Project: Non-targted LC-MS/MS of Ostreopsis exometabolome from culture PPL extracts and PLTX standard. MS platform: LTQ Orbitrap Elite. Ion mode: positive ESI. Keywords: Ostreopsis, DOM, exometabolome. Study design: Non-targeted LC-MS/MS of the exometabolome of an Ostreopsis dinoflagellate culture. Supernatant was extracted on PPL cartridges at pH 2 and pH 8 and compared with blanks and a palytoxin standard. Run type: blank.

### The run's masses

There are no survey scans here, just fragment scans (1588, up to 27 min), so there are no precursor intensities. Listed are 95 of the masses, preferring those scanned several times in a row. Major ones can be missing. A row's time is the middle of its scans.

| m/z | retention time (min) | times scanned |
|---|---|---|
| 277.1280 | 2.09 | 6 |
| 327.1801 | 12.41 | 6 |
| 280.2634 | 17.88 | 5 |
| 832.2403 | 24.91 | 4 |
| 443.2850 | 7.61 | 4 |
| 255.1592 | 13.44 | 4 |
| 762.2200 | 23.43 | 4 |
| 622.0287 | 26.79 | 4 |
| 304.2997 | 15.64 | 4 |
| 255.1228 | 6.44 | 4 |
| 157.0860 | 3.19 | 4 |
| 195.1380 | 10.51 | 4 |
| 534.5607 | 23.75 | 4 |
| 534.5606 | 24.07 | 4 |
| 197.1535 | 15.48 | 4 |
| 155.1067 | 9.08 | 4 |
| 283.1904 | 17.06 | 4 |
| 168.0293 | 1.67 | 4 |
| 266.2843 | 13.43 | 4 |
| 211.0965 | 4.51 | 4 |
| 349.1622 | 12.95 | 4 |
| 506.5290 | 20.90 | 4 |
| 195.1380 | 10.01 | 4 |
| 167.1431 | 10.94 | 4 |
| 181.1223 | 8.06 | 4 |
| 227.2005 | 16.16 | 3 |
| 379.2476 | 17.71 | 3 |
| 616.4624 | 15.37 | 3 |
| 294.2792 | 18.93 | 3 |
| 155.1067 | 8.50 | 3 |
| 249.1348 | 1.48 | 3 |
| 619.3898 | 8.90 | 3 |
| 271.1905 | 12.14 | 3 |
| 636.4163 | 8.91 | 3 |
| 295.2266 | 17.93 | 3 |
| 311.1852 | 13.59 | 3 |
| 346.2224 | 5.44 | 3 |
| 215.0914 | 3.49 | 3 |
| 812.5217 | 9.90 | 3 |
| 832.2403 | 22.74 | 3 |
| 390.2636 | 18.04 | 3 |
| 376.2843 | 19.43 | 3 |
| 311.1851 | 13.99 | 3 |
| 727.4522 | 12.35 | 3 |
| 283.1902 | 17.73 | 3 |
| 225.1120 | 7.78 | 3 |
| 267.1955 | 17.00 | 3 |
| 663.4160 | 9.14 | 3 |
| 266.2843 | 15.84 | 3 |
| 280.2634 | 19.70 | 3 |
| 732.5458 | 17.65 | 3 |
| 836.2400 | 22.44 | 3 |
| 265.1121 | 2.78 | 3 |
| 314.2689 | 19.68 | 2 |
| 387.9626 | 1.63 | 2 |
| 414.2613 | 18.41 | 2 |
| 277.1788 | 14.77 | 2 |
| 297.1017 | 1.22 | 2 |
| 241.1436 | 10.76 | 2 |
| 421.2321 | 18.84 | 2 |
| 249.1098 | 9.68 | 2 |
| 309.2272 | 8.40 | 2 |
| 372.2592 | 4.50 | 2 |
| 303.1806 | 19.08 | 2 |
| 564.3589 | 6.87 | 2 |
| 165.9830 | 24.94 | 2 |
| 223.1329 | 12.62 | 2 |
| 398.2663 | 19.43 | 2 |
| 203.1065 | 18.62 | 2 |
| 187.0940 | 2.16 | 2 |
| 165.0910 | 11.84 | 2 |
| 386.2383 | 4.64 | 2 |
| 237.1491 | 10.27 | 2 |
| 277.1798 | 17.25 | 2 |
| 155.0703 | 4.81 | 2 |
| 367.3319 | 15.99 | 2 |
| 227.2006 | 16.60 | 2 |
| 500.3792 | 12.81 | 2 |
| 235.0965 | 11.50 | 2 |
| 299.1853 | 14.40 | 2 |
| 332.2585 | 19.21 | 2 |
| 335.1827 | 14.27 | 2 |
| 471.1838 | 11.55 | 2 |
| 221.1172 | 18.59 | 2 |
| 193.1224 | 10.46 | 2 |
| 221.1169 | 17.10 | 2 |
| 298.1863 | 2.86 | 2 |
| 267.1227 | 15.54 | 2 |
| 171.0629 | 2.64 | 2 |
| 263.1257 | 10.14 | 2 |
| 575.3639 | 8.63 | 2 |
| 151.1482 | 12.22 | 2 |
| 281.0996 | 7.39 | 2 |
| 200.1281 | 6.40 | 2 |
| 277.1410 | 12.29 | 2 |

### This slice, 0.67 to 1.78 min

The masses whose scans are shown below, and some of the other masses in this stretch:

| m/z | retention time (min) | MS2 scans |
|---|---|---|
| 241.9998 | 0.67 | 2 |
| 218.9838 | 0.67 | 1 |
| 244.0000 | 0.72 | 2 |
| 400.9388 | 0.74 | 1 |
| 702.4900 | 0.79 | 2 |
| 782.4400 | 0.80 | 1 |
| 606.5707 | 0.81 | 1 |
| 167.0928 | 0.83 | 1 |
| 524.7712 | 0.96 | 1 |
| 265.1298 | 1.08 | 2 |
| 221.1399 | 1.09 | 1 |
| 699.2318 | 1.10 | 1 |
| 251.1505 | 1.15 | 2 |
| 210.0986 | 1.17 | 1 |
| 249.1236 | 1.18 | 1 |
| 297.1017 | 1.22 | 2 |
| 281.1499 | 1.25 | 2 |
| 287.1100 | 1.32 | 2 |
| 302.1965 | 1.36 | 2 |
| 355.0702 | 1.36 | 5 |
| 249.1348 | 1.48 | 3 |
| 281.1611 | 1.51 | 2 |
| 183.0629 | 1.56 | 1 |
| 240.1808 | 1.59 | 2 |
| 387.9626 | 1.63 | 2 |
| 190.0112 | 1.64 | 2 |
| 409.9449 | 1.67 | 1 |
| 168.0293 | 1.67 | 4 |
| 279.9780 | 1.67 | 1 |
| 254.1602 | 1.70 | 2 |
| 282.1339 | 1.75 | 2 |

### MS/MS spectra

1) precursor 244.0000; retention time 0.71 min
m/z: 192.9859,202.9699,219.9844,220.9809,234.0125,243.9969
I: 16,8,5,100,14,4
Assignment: Reads as inorganic or metal-containing ion. (p = 0.80)

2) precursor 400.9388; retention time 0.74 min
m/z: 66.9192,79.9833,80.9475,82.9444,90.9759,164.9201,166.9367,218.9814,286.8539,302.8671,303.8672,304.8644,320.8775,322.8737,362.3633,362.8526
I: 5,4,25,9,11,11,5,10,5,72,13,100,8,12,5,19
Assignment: Reads as inorganic or metal-containing ion. (p = 0.65)

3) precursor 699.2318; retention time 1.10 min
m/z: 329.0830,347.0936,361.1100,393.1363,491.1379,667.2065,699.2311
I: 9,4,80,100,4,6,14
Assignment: Tentative composition C26H44NaO20+. (p = 0.80).
Peaks:
329.0830 C12H18NaO9+
361.1100 C13H22NaO10+
393.1363 C14H26NaO11+
667.2065 C25H40NaO19+ (loss of CH4O)
699.2311 C26H44NaO20+ (precursor)

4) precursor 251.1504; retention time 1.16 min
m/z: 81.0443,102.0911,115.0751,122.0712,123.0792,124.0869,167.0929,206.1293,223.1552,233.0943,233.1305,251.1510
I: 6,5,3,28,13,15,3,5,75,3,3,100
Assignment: Ion C12H19N4O2+, likely [M+H]+ of C12H18N4O2; structure open. (p = 0.77). Class: Diazines.
Ranked candidates for C12H18N4O2 [M+H]+:
CC(=CCCO)N(C=O)Cc1cnc(C)nc1N, p=30%
CCC(=O)C(C)N(C=O)Cc1cnc(C)nc1N (in silico), p=6%
something else, p=64%
Peaks:
81.0443 C4H5N2+ (loss of C8H14N2O2)
102.0911 C5H12NO+ (loss of C7H7N3O)
122.0712 C6H8N3+ (loss of C6H11NO2)
124.0869 C6H10N3+ (loss of C6H9NO2)
167.0929 C7H11N4O+ (loss of C5H8O)
206.1293 C11H16N3O+ (loss of CH3NO)
223.1552 C11H19N4O+ (loss of CO)
251.1510 C12H19N4O2+ (precursor)

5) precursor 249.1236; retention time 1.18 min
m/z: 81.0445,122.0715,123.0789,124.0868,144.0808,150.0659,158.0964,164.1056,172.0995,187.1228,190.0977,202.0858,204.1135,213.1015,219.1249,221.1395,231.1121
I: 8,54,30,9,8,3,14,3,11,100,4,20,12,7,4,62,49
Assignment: Mass differences fit H2O to 231.1121. Small ions: 158.0964 C11H12N+, 144.0808 C10H10N+, 124.0868 C6H10N3+, 81.0445 C4H5N2+. Formula: undetermined. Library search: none.

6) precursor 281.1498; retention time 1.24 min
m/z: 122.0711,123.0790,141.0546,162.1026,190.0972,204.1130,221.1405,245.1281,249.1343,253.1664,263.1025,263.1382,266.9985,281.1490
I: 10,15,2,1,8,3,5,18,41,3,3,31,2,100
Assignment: Tentative composition C14H21N2O4+. The call may need more than this one scan.

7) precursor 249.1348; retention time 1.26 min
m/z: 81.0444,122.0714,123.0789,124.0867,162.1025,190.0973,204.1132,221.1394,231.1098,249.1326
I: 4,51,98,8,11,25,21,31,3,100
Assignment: Mass differences fit CO to 221.1394, CH3NO to 204.1132. Candidate ion formulas, none certain: C12H17N4O2+ 0.69. Under C12H17N4O2+: peaks explained: 204.1132 C11H14N3O+, 190.0973 C10H12N3O+, 162.1025 C9H12N3+, 124.0867 C6H10N3+, 122.0714 C6H8N3+. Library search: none.

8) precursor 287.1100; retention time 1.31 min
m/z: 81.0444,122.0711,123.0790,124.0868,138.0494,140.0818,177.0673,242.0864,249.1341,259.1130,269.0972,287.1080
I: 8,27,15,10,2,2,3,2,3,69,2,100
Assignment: Small ions: 124.0868 C6H10N3+, 122.0711 C6H8N3+, 81.0444 C4H5N2+. Formula: undetermined. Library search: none.

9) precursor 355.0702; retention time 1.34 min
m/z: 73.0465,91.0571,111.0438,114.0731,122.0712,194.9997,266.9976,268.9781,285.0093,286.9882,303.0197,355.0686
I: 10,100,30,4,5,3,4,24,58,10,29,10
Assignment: Reads as siloxane background ion. (p = 0.95)

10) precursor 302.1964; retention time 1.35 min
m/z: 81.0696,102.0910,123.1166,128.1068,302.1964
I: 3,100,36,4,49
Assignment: [M+H]+ of C15H27NO5; best candidate, uncertain: CC1(C)CC(OC(=O)CCC(=O)O)CC(C)(C)N1CCO. (p = 0.66).
Ranked candidates for C15H27NO5 [M+H]+:
CC1(C)CC(OC(=O)CCC(=O)O)CC(C)(C)N1CCO, p=66%
CC1(C)CC(O)CC(C)(C)N1CCOC(=O)CCC(=O)O, p=5%
CCON1C(C)(C)CC(OC(=O)CCC(=O)O)CC1(C)C, p=4%
CC(O)N1C(C)(C)CC(OC(=O)CCC(=O)O)CC1(C)C, p=3%
something else, p=22%
Peaks:
102.0910 C5H12NO+
123.1166 C9H15+ (loss of C6H13NO5)
128.1068 C7H14NO+ (loss of C8H14O4)
302.1964 C15H28NO5+ (precursor)

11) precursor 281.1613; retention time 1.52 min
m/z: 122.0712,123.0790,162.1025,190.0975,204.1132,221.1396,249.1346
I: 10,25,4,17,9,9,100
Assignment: Mass differences fit CH4O to 249.1346, C3H9NO2 to 190.0975. Candidate ion formulas, none certain: C13H21N4O3+ 0.67. If right, neutral C13H20N4O3, [M+H]+. Under C13H21N4O3+: fragment formulas: 249.1346 C12H17N4O2+, 204.1132 C11H14N3O+, 190.0975 C10H12N3O+, 122.0712 C6H8N3+. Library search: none.

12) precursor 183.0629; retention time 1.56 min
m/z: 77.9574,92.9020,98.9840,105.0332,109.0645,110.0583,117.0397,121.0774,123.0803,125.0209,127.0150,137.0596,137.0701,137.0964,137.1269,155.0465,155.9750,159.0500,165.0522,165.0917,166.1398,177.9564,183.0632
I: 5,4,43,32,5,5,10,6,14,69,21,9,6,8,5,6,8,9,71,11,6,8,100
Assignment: Tentative composition C7H12NaO4+. (p = 0.72).
Peaks:
105.0332 C7H5O+
109.0645 C7H9O+
125.0209 C4H6NaO3+ (loss of C3H6O)
165.0522 C7H10NaO3+ (loss of H2O)
183.0632 C7H12NaO4+ (precursor)

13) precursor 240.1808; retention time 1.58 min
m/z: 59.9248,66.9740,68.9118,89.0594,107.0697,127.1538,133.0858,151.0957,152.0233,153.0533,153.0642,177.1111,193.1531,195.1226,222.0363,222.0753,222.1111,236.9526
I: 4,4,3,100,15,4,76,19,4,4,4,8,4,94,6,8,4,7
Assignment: [M+NH4]+ of C10H22O5, probably 3,6,9,12-Tetraoxatetradecan-1-ol, CCOCCOCCOCCOCCO. (p = 0.71). Class: Organooxygen compounds.
Ranked candidates for C10H22O5 [M+NH4]+:
3,6,9,12-Tetraoxatetradecan-1-ol, CCOCCOCCOCCOCCO, p=71%
something else, p=29%
Peaks:
89.0594 C4H9O2+
107.0697 C4H11O3+ (loss of C6H15NO2)
151.0957 C6H15O4+ (loss of C4H11NO)
177.1111 C8H17O4+
195.1226 C8H19O5+ (loss of C2H7N)

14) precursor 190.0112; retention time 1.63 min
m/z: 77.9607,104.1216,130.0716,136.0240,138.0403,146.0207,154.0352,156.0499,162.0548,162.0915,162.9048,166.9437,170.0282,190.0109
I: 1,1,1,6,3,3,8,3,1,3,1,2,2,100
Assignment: Composition C7H5NNaO4+; not identified further. Another ion of the same compound would help confirm this.

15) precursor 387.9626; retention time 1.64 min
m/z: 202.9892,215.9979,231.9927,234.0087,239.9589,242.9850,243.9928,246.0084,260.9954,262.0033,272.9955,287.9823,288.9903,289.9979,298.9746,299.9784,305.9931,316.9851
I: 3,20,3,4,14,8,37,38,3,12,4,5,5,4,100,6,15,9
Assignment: Likely iron adduct ion: FeC14H8N2O8+. (p = 0.82)

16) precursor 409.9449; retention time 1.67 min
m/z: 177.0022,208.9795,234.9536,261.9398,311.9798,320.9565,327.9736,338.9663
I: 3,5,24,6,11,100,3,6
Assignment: Reads as inorganic or metal-containing ion. (p = 0.65)

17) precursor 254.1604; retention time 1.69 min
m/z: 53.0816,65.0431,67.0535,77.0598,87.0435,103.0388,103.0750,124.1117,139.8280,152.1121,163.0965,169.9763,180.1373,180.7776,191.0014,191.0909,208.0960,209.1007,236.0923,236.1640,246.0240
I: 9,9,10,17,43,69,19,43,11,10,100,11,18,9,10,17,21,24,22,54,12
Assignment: Mass differences fit C3H9NO2 to 163.0965. Small ions: 103.0750 C5H11O2+, 77.0598 C3H9O2+, 67.0535 C5H7+. Formula: undetermined. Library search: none.

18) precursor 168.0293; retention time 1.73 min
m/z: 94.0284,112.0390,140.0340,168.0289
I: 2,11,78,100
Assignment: [M+H]+ of C7H5NO4; best candidate, uncertain: 2,6-Pyridinedicarboxylic acid, O=C(O)c1cccc(C(=O)O)n1. (p = 0.52). Class: Pyridines and derivatives.
Ranked candidates for C7H5NO4 [M+H]+:
2,6-Pyridinedicarboxylic acid, O=C(O)c1cccc(C(=O)O)n1, p=52%
6-formyl-5-hydroxypyridine-2-carboxylic acid, O=Cc1nc(C(=O)O)ccc1O, p=5%
6-formyl-4-oxo-1H-pyridine-2-carboxylic acid, O=Cc1cc(=O)cc(C(=O)O)[nH]1, p=3%
something else, p=40%
Peaks:
112.0390 C5H6NO2+ (loss of C2O2)
140.0340 C6H6NO3+ (loss of CO)
168.0289 C7H6NO4+ (precursor)

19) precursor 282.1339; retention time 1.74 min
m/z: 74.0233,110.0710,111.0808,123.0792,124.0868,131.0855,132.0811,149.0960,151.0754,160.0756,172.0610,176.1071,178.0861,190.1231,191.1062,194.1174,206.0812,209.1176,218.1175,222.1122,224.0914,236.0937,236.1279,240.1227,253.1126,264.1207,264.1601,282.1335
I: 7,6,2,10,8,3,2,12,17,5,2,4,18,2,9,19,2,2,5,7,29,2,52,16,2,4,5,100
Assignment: Ion C14H20NO5+, likely [M+H]+ of C14H19NO5; structure open. (p = 0.93). Class: Carboxylic acids and derivatives.
Ranked candidates for C14H19NO5 [M+H]+:
CC(=O)C=CC=C(C)C1CNC(C(=O)O)C1CC(=O)O (in silico), p=22%
something else, p=78%
Peaks:
74.0233 C2H4NO2+
111.0808 C7H11O+ (loss of C7H9NO4)
123.0792 C8H11O+ (loss of C6H9NO4)
131.0855 C10H11+ (loss of C4H9NO5)
132.0811 C9H10N+ (loss of C5H10O5)
149.0960 C10H13O+ (loss of C4H7NO4)
151.0754 C9H11O2+ (loss of C5H9NO3)
160.0756 C10H10NO+ (loss of C4H10O4)
176.1071 C11H14NO+ (loss of C3H6O4)
178.0861 C10H12NO2+ (loss of C4H8O3)
190.1231 C12H16NO+ (loss of C2H4O4)
191.1062 C12H15O2+ (loss of C2H5NO3)
194.1174 C11H16NO2+ (loss of C3H4O3)
206.0812 C11H12NO3+ (loss of C3H8O2)
218.1175 C13H16NO2+ (loss of CH2O2 + H2O)
222.1122 C12H16NO3+ (loss of C2H4O2)
224.0914 C11H14NO4+ (loss of C3H6O)
236.1279 C13H18NO3+ (loss of CH2O2)
240.1227 C12H18NO4+ (loss of C2H2O)
282.1335 C14H20NO5+ (precursor)

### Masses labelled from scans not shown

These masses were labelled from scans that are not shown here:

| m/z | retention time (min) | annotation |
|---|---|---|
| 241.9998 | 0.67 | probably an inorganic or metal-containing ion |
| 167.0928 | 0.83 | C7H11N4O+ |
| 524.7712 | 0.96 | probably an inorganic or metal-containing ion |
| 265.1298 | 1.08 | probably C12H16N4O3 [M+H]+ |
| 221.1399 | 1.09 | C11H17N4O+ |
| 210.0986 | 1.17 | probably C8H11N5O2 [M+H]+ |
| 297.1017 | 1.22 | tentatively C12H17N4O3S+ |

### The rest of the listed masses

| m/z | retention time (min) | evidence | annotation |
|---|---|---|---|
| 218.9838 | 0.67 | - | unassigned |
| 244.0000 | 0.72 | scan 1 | probably an inorganic or metal-containing ion |
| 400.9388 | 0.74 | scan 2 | probably an inorganic or metal-containing ion |
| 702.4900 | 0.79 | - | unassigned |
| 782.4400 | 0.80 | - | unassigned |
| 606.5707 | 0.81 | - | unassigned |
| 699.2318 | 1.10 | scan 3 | tentatively C26H44NaO20+ |
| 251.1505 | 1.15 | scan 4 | probably C12H18N4O2 [M+H]+ |
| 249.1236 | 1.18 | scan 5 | unassigned |
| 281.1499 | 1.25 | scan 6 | tentatively C14H21N2O4+ |
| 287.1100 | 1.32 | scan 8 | unassigned |
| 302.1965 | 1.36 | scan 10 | tentatively CC1(C)CC(OC(=O)CCC(=O)O)CC(C)(C)N1CCO, C15H27NO5 [M+H]+, usually a lab contaminant |
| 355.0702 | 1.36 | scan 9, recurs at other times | probably a siloxane background ion (perhaps background, or a peak's tail) |
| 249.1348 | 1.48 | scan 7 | unassigned |
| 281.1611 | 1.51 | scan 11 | unassigned |
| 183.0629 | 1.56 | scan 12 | tentatively C7H12NaO4+ |
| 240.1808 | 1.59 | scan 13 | likely 3,6,9,12-Tetraoxatetradecan-1-ol, C10H22O5 [M+NH4]+, usually a lab contaminant |
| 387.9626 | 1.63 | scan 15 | probably an iron adduct ion |
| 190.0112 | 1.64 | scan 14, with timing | probably [M+Na]+ of the molecule that gives 168.0293 (tentatively 2,6-Pyridinedicarboxylic acid) |
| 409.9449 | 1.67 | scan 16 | probably an inorganic or metal-containing ion |
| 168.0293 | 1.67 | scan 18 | tentatively 2,6-Pyridinedicarboxylic acid, C7H5NO4 [M+H]+ |
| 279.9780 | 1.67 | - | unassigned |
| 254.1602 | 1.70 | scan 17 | unassigned |
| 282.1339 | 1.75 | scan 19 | probably C14H19NO5 [M+H]+ |

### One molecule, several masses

- At 1.67 min, 2 masses probably come from one molecule, tentatively 2,6-Pyridinedicarboxylic acid (C7H5NO4): 168.0293 [M+H]+ and 190.0112 [M+Na]+.